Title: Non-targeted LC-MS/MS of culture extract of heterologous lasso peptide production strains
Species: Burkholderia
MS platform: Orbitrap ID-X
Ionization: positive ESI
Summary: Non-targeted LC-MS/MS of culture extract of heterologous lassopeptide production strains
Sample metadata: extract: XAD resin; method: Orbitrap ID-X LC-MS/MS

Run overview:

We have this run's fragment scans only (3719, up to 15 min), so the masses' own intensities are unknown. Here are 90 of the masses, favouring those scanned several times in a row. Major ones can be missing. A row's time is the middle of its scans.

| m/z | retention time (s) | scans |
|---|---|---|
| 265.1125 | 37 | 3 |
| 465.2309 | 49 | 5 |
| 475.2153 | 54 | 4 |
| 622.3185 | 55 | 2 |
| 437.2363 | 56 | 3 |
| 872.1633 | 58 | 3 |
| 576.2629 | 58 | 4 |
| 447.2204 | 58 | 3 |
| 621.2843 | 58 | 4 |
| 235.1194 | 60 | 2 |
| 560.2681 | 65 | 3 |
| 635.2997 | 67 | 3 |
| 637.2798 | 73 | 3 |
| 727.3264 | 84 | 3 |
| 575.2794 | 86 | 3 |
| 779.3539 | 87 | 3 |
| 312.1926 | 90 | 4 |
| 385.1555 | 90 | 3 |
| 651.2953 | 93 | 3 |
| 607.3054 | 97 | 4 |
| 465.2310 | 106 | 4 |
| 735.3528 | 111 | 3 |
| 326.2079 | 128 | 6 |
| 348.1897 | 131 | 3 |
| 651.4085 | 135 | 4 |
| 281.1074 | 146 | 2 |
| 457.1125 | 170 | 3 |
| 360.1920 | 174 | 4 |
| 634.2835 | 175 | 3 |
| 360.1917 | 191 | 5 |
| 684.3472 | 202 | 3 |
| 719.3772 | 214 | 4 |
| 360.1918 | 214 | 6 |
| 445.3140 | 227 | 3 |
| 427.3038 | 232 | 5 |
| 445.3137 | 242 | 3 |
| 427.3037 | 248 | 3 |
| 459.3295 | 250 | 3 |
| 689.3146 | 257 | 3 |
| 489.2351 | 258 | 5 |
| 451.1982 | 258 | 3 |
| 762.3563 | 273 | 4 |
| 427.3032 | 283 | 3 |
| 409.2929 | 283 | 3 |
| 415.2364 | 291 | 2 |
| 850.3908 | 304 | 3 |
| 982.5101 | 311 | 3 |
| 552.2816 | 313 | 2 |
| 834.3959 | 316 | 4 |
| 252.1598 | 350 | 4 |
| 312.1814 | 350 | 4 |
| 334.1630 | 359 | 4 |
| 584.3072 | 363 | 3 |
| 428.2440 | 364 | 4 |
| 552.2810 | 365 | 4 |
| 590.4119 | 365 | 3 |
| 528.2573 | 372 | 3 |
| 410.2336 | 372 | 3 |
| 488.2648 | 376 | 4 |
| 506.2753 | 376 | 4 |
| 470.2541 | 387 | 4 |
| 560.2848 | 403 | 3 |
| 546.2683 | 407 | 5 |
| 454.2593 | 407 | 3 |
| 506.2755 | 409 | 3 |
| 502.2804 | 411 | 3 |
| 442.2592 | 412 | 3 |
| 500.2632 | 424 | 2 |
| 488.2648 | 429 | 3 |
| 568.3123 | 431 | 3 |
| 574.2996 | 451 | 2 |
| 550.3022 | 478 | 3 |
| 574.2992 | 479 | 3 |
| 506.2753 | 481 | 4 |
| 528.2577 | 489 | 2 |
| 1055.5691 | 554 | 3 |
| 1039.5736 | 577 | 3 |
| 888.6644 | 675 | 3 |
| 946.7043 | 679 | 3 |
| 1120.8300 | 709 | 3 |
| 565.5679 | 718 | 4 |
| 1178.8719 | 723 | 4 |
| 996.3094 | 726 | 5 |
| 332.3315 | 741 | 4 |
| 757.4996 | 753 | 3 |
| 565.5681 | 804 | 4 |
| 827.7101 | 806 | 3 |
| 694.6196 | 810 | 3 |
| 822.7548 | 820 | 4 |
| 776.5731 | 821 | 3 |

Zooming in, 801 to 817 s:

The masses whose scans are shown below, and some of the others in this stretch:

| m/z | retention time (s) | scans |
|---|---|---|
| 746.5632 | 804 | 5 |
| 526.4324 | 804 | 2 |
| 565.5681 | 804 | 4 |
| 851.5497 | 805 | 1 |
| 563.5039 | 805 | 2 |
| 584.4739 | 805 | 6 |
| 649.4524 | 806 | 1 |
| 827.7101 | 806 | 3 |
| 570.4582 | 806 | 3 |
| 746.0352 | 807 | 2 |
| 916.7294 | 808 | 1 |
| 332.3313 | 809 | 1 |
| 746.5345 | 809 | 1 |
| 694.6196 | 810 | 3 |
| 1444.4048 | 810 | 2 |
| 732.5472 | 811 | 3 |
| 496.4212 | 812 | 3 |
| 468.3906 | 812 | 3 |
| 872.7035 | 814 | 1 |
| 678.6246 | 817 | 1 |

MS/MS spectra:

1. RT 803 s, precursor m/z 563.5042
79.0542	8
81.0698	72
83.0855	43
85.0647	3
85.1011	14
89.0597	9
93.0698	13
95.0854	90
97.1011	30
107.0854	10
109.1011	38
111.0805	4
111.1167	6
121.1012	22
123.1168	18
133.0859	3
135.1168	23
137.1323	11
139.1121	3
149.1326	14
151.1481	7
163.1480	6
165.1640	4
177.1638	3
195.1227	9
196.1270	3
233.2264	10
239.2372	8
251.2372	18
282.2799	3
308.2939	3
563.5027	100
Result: The ion is C36H67O4+. Confidence 0.99. Class: Glycerolipids.
Peak formulas, by exact mass: m/z 79.0542 C6H7+; m/z 81.0698 C6H9+; m/z 83.0855 C6H11+; m/z 85.1011 C6H13+; m/z 93.0698 C7H9+; m/z 95.0854 C7H11+; m/z 97.1011 C7H13+; m/z 107.0854 C8H11+; m/z 109.1011 C8H13+; m/z 111.0805 C7H11O+; m/z 111.1167 C8H15+; m/z 121.1012 C9H13+; m/z 123.1168 C9H15+; m/z 135.1168 C10H15+; m/z 137.1323 C10H17+; m/z 149.1326 C11H17+; m/z 151.1481 C11H19+; m/z 163.1480 C12H19+; m/z 233.2264 C17H29+; m/z 239.2372 C16H31O+; m/z 251.2372 C17H31O+; m/z 563.5027 C36H67O4+ (precursor)

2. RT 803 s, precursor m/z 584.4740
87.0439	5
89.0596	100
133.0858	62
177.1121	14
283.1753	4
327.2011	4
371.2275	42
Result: Tentatively CCCCCCCCCCCCCCOCCOCCOCCOCCOCCOCCOCCOCCO or a related isomer (C30H62O9, [M+NH4]+). Confidence 0.60. Class: Organooxygen compounds.
Peak formulas, by exact mass: m/z 87.0439 C4H7O2+; m/z 89.0596 C4H9O2+; m/z 177.1121 C8H17O4+; m/z 283.1753 C12H27O7+; m/z 371.2275 C16H35O9+

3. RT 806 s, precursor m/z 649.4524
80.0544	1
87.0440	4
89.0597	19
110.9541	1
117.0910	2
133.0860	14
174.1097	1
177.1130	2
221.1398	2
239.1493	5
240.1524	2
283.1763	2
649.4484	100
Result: C32H66NaO11+; most likely C32H66O11 as [M+Na]+. No structure assigned. Confidence 0.83. Class: Organooxygen compounds. Another ion of the same compound would help confirm this.
Peak formulas, by exact mass: m/z 87.0440 C4H7O2+; m/z 89.0597 C4H9O2+; m/z 117.0910 C6H13O2+; m/z 177.1130 C8H17O4+; m/z 239.1493 C10H23O6+; m/z 283.1763 C12H27O7+; m/z 649.4484 C32H66NaO11+ (precursor)

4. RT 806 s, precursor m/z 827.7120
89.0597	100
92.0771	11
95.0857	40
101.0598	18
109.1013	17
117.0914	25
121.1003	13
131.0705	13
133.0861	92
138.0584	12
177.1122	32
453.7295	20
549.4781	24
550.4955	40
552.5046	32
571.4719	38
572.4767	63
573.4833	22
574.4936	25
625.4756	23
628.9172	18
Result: Best ion formula, uncertain: C51H96NaO6+.
Peak formulas, by exact mass: m/z 95.0857 C7H11+; m/z 101.0598 C5H9O2+; m/z 109.1013 C8H13+; m/z 117.0914 C6H13O2+; m/z 121.1003 C9H13+; m/z 131.0705 C6H11O3+; m/z 571.4719 C35H64NaO4+; m/z 573.4833 C35H66NaO4+

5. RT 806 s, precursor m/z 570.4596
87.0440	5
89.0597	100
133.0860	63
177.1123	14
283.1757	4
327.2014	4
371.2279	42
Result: C29H64NO9+; most likely C29H60O9 as [M+NH4]+. No structure assigned. Confidence 0.96. Class: Organooxygen compounds.
Chance of each structure for C29H60O9 [M+NH4]+: CCCCCCCCCCCC(C)OCCOCCOCCOCCOCCOCCOCCOCCO 0.26; CCCCCCCCCCCCCOCCOCCOCCOCCOCCOCCOCCOCCO 0.14; CCCCCCCCCCC(CC)OCCOCCOCCOCCOCCOCCOCCOCCO (in silico) 0.04; CCCCCCC(CCCCCC)OCCOCCOCCOCCOCCOCCOCCOCCO (in silico) 0.03; other 0.53
Peak formulas, by exact mass: m/z 87.0440 C4H7O2+; m/z 89.0597 C4H9O2+; m/z 177.1123 C8H17O4+; m/z 283.1757 C12H27O7+; m/z 371.2279 C16H35O9+

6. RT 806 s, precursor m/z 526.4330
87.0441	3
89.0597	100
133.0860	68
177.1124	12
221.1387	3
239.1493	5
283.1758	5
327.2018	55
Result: C27H60NO8+; most likely C27H56O8 as [M+NH4]+. No structure assigned. Confidence 0.99. Class: Organooxygen compounds.
Chance of each structure for C27H56O8 [M+NH4]+: CCCCCCCCCCCCCOCCOCCOCCOCCOCCOCCOCCO 0.19; CCCCCCCCCCCC(C)OCCOCCOCCOCCOCCOCCOCCO (in silico) 0.10; other 0.71
Peak formulas, by exact mass: m/z 239.1493 C10H23O6+; m/z 283.1758 C12H27O7+; m/z 327.2018 C14H31O8+

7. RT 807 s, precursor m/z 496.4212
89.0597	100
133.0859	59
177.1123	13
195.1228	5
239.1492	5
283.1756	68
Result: C26H58NO7+; most likely C26H54O7 as [M+NH4]+. No structure assigned. Confidence 0.92. Class: Organooxygen compounds.
Peak formulas, by exact mass: m/z 195.1228 C8H19O5+; m/z 239.1492 C10H23O6+; m/z 283.1756 C12H27O7+

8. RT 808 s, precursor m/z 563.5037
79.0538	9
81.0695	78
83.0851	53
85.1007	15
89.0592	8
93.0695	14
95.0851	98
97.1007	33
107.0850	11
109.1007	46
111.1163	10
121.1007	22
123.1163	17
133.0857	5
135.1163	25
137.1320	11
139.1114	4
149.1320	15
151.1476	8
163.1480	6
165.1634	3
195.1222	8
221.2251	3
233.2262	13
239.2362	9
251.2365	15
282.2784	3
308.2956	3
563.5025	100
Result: C36H67O4+; most likely C36H68O5 as [M+H-H2O]+. No structure assigned. Confidence 0.93. Class: Glycerolipids.
Peak formulas, by exact mass: m/z 79.0538 C6H7+; m/z 81.0695 C6H9+; m/z 83.0851 C6H11+; m/z 85.1007 C6H13+; m/z 93.0695 C7H9+; m/z 95.0851 C7H11+; m/z 97.1007 C7H13+; m/z 107.0850 C8H11+; m/z 109.1007 C8H13+; m/z 111.1163 C8H15+; m/z 121.1007 C9H13+; m/z 123.1163 C9H15+; m/z 135.1163 C10H15+; m/z 137.1320 C10H17+; m/z 139.1114 C9H15O+; m/z 149.1320 C11H17+; m/z 151.1476 C11H19+; m/z 163.1480 C12H19+; m/z 233.2262 C17H29+; m/z 239.2362 C16H31O+; m/z 251.2365 C17H31O+; m/z 563.5025 C36H67O4+ (precursor)

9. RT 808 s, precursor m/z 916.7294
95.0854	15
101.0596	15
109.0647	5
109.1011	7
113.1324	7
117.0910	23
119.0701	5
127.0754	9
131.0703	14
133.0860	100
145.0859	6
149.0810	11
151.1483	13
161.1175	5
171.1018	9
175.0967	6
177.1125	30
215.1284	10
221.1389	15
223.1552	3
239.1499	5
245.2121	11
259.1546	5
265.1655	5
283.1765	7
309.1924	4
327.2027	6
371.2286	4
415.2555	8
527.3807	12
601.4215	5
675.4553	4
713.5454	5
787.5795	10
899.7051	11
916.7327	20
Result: Fragments with one fitting formula: 171.1018 C9H15O3+, 151.1483 C11H19+, 149.0810 C6H13O4+, 145.0859 C7H13O3+, 131.0703 C6H11O3+, 127.0754 C7H11O2+, 119.0701 C5H11O3+, 117.0910 C6H13O2+, 113.1324 C8H17+, 109.1011 C8H13+, 109.0647 C7H9O+, 101.0596 C5H9O2+, 95.0854 C7H11+. No formula scored well. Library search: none.

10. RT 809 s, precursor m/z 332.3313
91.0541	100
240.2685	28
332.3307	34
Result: [M]+ of C23H42N: Benzyl-dimethyl-tetradecylammonium, CCCCCCCCCCCCCC[N+](C)(C)Cc1ccccc1, or an isomer much like it. Confidence 0.97. Class: Benzene and substituted derivatives.
Peak formulas, by exact mass: m/z 91.0541 C7H7+; m/z 240.2685 C16H34N+ loss of C7H8; m/z 332.3307 C23H42N+ (precursor)

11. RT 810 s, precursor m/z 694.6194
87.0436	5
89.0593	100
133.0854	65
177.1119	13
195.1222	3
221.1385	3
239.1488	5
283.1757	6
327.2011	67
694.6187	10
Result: Fragments with one fitting formula: 89.0593 C4H9O2+, 87.0436 C4H7O2+. No formula scored well. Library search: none.

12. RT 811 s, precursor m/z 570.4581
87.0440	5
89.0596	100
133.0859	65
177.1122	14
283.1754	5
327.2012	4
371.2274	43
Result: C29H64NO9+; most likely C29H60O9 as [M+NH4]+. No structure assigned. Confidence 0.96. Class: Organooxygen compounds.
Chance of each structure for C29H60O9 [M+NH4]+: CCCCCCCCCCCC(C)OCCOCCOCCOCCOCCOCCOCCOCCO 0.26; CCCCCCCCCCCCCOCCOCCOCCOCCOCCOCCOCCOCCO 0.14; CCCCCCCCCCC(CC)OCCOCCOCCOCCOCCOCCOCCOCCO (in silico) 0.04; CCCCCCC(CCCCCC)OCCOCCOCCOCCOCCOCCOCCOCCO (in silico) 0.03; other 0.53
Peak formulas, by exact mass: m/z 87.0440 C4H7O2+; m/z 89.0596 C4H9O2+; m/z 177.1122 C8H17O4+; m/z 283.1754 C12H27O7+; m/z 327.2012 C14H31O8+; m/z 371.2274 C16H35O9+

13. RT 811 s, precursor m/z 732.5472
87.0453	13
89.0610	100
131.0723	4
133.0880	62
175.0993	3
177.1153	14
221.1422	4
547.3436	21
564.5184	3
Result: Best ion formula, uncertain: C36H78NO13+. A better scan would help confirm this.

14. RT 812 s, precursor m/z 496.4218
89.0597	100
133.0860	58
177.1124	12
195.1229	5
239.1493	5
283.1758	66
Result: C26H58NO7+; most likely C26H54O7 as [M+NH4]+. No structure assigned. Confidence 0.92. Class: Organooxygen compounds.
Peak formulas, by exact mass: m/z 195.1229 C8H19O5+; m/z 239.1493 C10H23O6+; m/z 283.1758 C12H27O7+

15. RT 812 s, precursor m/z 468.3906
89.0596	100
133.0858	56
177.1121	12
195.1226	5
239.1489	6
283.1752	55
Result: C24H54NO7+; most likely C24H50O7 as [M+NH4]+. No structure assigned. Confidence 0.84. Class: Organooxygen compounds.
Chance of each structure for C24H50O7 [M+NH4]+: Hexaethylene glycol monododecyl ether, CCCCCCCCCCCCOCCOCCOCCOCCOCCOCCO 0.38; CCCCCCCCCCC(C)OCCOCCOCCOCCOCCOCCO (in silico) 0.05; other 0.57
Peak formulas, by exact mass: m/z 195.1226 C8H19O5+; m/z 239.1489 C10H23O6+; m/z 283.1752 C12H27O7+

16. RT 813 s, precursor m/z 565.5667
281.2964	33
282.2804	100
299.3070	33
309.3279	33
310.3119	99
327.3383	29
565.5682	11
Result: [M+H]+ of C36H72N2O2; probably N-[2-(hexadecanoylamino)ethyl]octadecanamide, CCCCCCCCCCCCCCCCCC(=O)NCCNC(=O)CCCCCCCCCCCCCCC or a near isomer. Confidence 0.73. Class: Fatty Acyls.
Peak formulas, by exact mass: m/z 281.2964 C18H37N2+; m/z 282.2804 C18H36NO+; m/z 299.3070 C18H39N2O+; m/z 309.3279 C20H41N2+; m/z 310.3119 C20H40NO+; m/z 327.3383 C20H43N2O+; m/z 565.5682 C36H73N2O2+ (precursor)

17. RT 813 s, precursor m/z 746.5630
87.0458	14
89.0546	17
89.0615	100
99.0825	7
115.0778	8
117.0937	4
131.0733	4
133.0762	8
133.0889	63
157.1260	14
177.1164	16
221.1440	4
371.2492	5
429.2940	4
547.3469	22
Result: Best ion formula, uncertain: C37H80NO13+. Much of the strong signal is not assigned to this ion.

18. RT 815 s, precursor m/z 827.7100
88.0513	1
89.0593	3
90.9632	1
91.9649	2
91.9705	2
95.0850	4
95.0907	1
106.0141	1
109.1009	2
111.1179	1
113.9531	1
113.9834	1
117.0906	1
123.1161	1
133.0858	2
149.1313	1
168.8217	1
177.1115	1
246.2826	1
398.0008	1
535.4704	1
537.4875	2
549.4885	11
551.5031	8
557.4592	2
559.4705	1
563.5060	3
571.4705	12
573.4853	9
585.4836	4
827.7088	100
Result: Best ion formula, uncertain: C51H96NaO6+.
Peak formulas, by exact mass: m/z 95.0850 C7H11+; m/z 109.1009 C8H13+; m/z 111.1179 C8H15+; m/z 117.0906 C6H13O2+; m/z 123.1161 C9H15+; m/z 549.4885 C35H65O4+; m/z 563.5060 C36H67O4+; m/z 571.4705 C35H64NaO4+; m/z 573.4853 C35H66NaO4+; m/z 585.4836 C36H66NaO4+; m/z 827.7088 C51H96NaO6+ (precursor)

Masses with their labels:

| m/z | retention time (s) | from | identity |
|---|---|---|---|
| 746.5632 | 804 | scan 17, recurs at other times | tentatively C37H80NO13+ (the spectrum may be mixed) (perhaps background, or a peak's tail) |
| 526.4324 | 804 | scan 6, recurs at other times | probably C27H56O8 [M+NH4]+ (perhaps background, or a peak's tail) |
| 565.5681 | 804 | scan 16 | likely N-[2-(hexadecanoylamino)ethyl]octadecanamide or an isomer, C36H72N2O2 [M+H]+, usually a lab contaminant |
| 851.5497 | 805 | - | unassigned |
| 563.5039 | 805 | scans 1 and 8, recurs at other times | probably C36H68O5 [M+H-H2O]+ (perhaps background, or a peak's tail) |
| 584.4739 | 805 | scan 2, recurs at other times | tentatively CCCCCCCCCCCCCCOCCOCCOCCOCCOCCOCCOCCOCCO or an isomer, C30H62O9 [M+NH4]+, usually a lab contaminant (perhaps background, or a peak's tail) |
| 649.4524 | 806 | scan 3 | probably C32H66O11 [M+Na]+ |
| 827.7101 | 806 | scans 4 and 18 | tentatively C51H96NaO6+ |
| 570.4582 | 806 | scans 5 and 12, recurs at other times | probably C29H60O9 [M+NH4]+ (perhaps background, or a peak's tail) |
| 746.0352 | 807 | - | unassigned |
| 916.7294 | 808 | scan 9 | unassigned |
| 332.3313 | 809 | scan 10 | Benzyl-dimethyl-tetradecylammonium or an isomer, C23H42N [M]+, usually a lab contaminant |
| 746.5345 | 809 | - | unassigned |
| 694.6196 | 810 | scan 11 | unassigned |
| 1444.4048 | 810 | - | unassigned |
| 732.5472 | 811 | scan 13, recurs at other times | tentatively C36H78NO13+ (perhaps background, or a peak's tail) |
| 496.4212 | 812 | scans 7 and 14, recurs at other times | probably C26H54O7 [M+NH4]+ (perhaps background, or a peak's tail) |
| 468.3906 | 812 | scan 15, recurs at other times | probably C24H50O7 [M+NH4]+ (perhaps background, or a peak's tail) |
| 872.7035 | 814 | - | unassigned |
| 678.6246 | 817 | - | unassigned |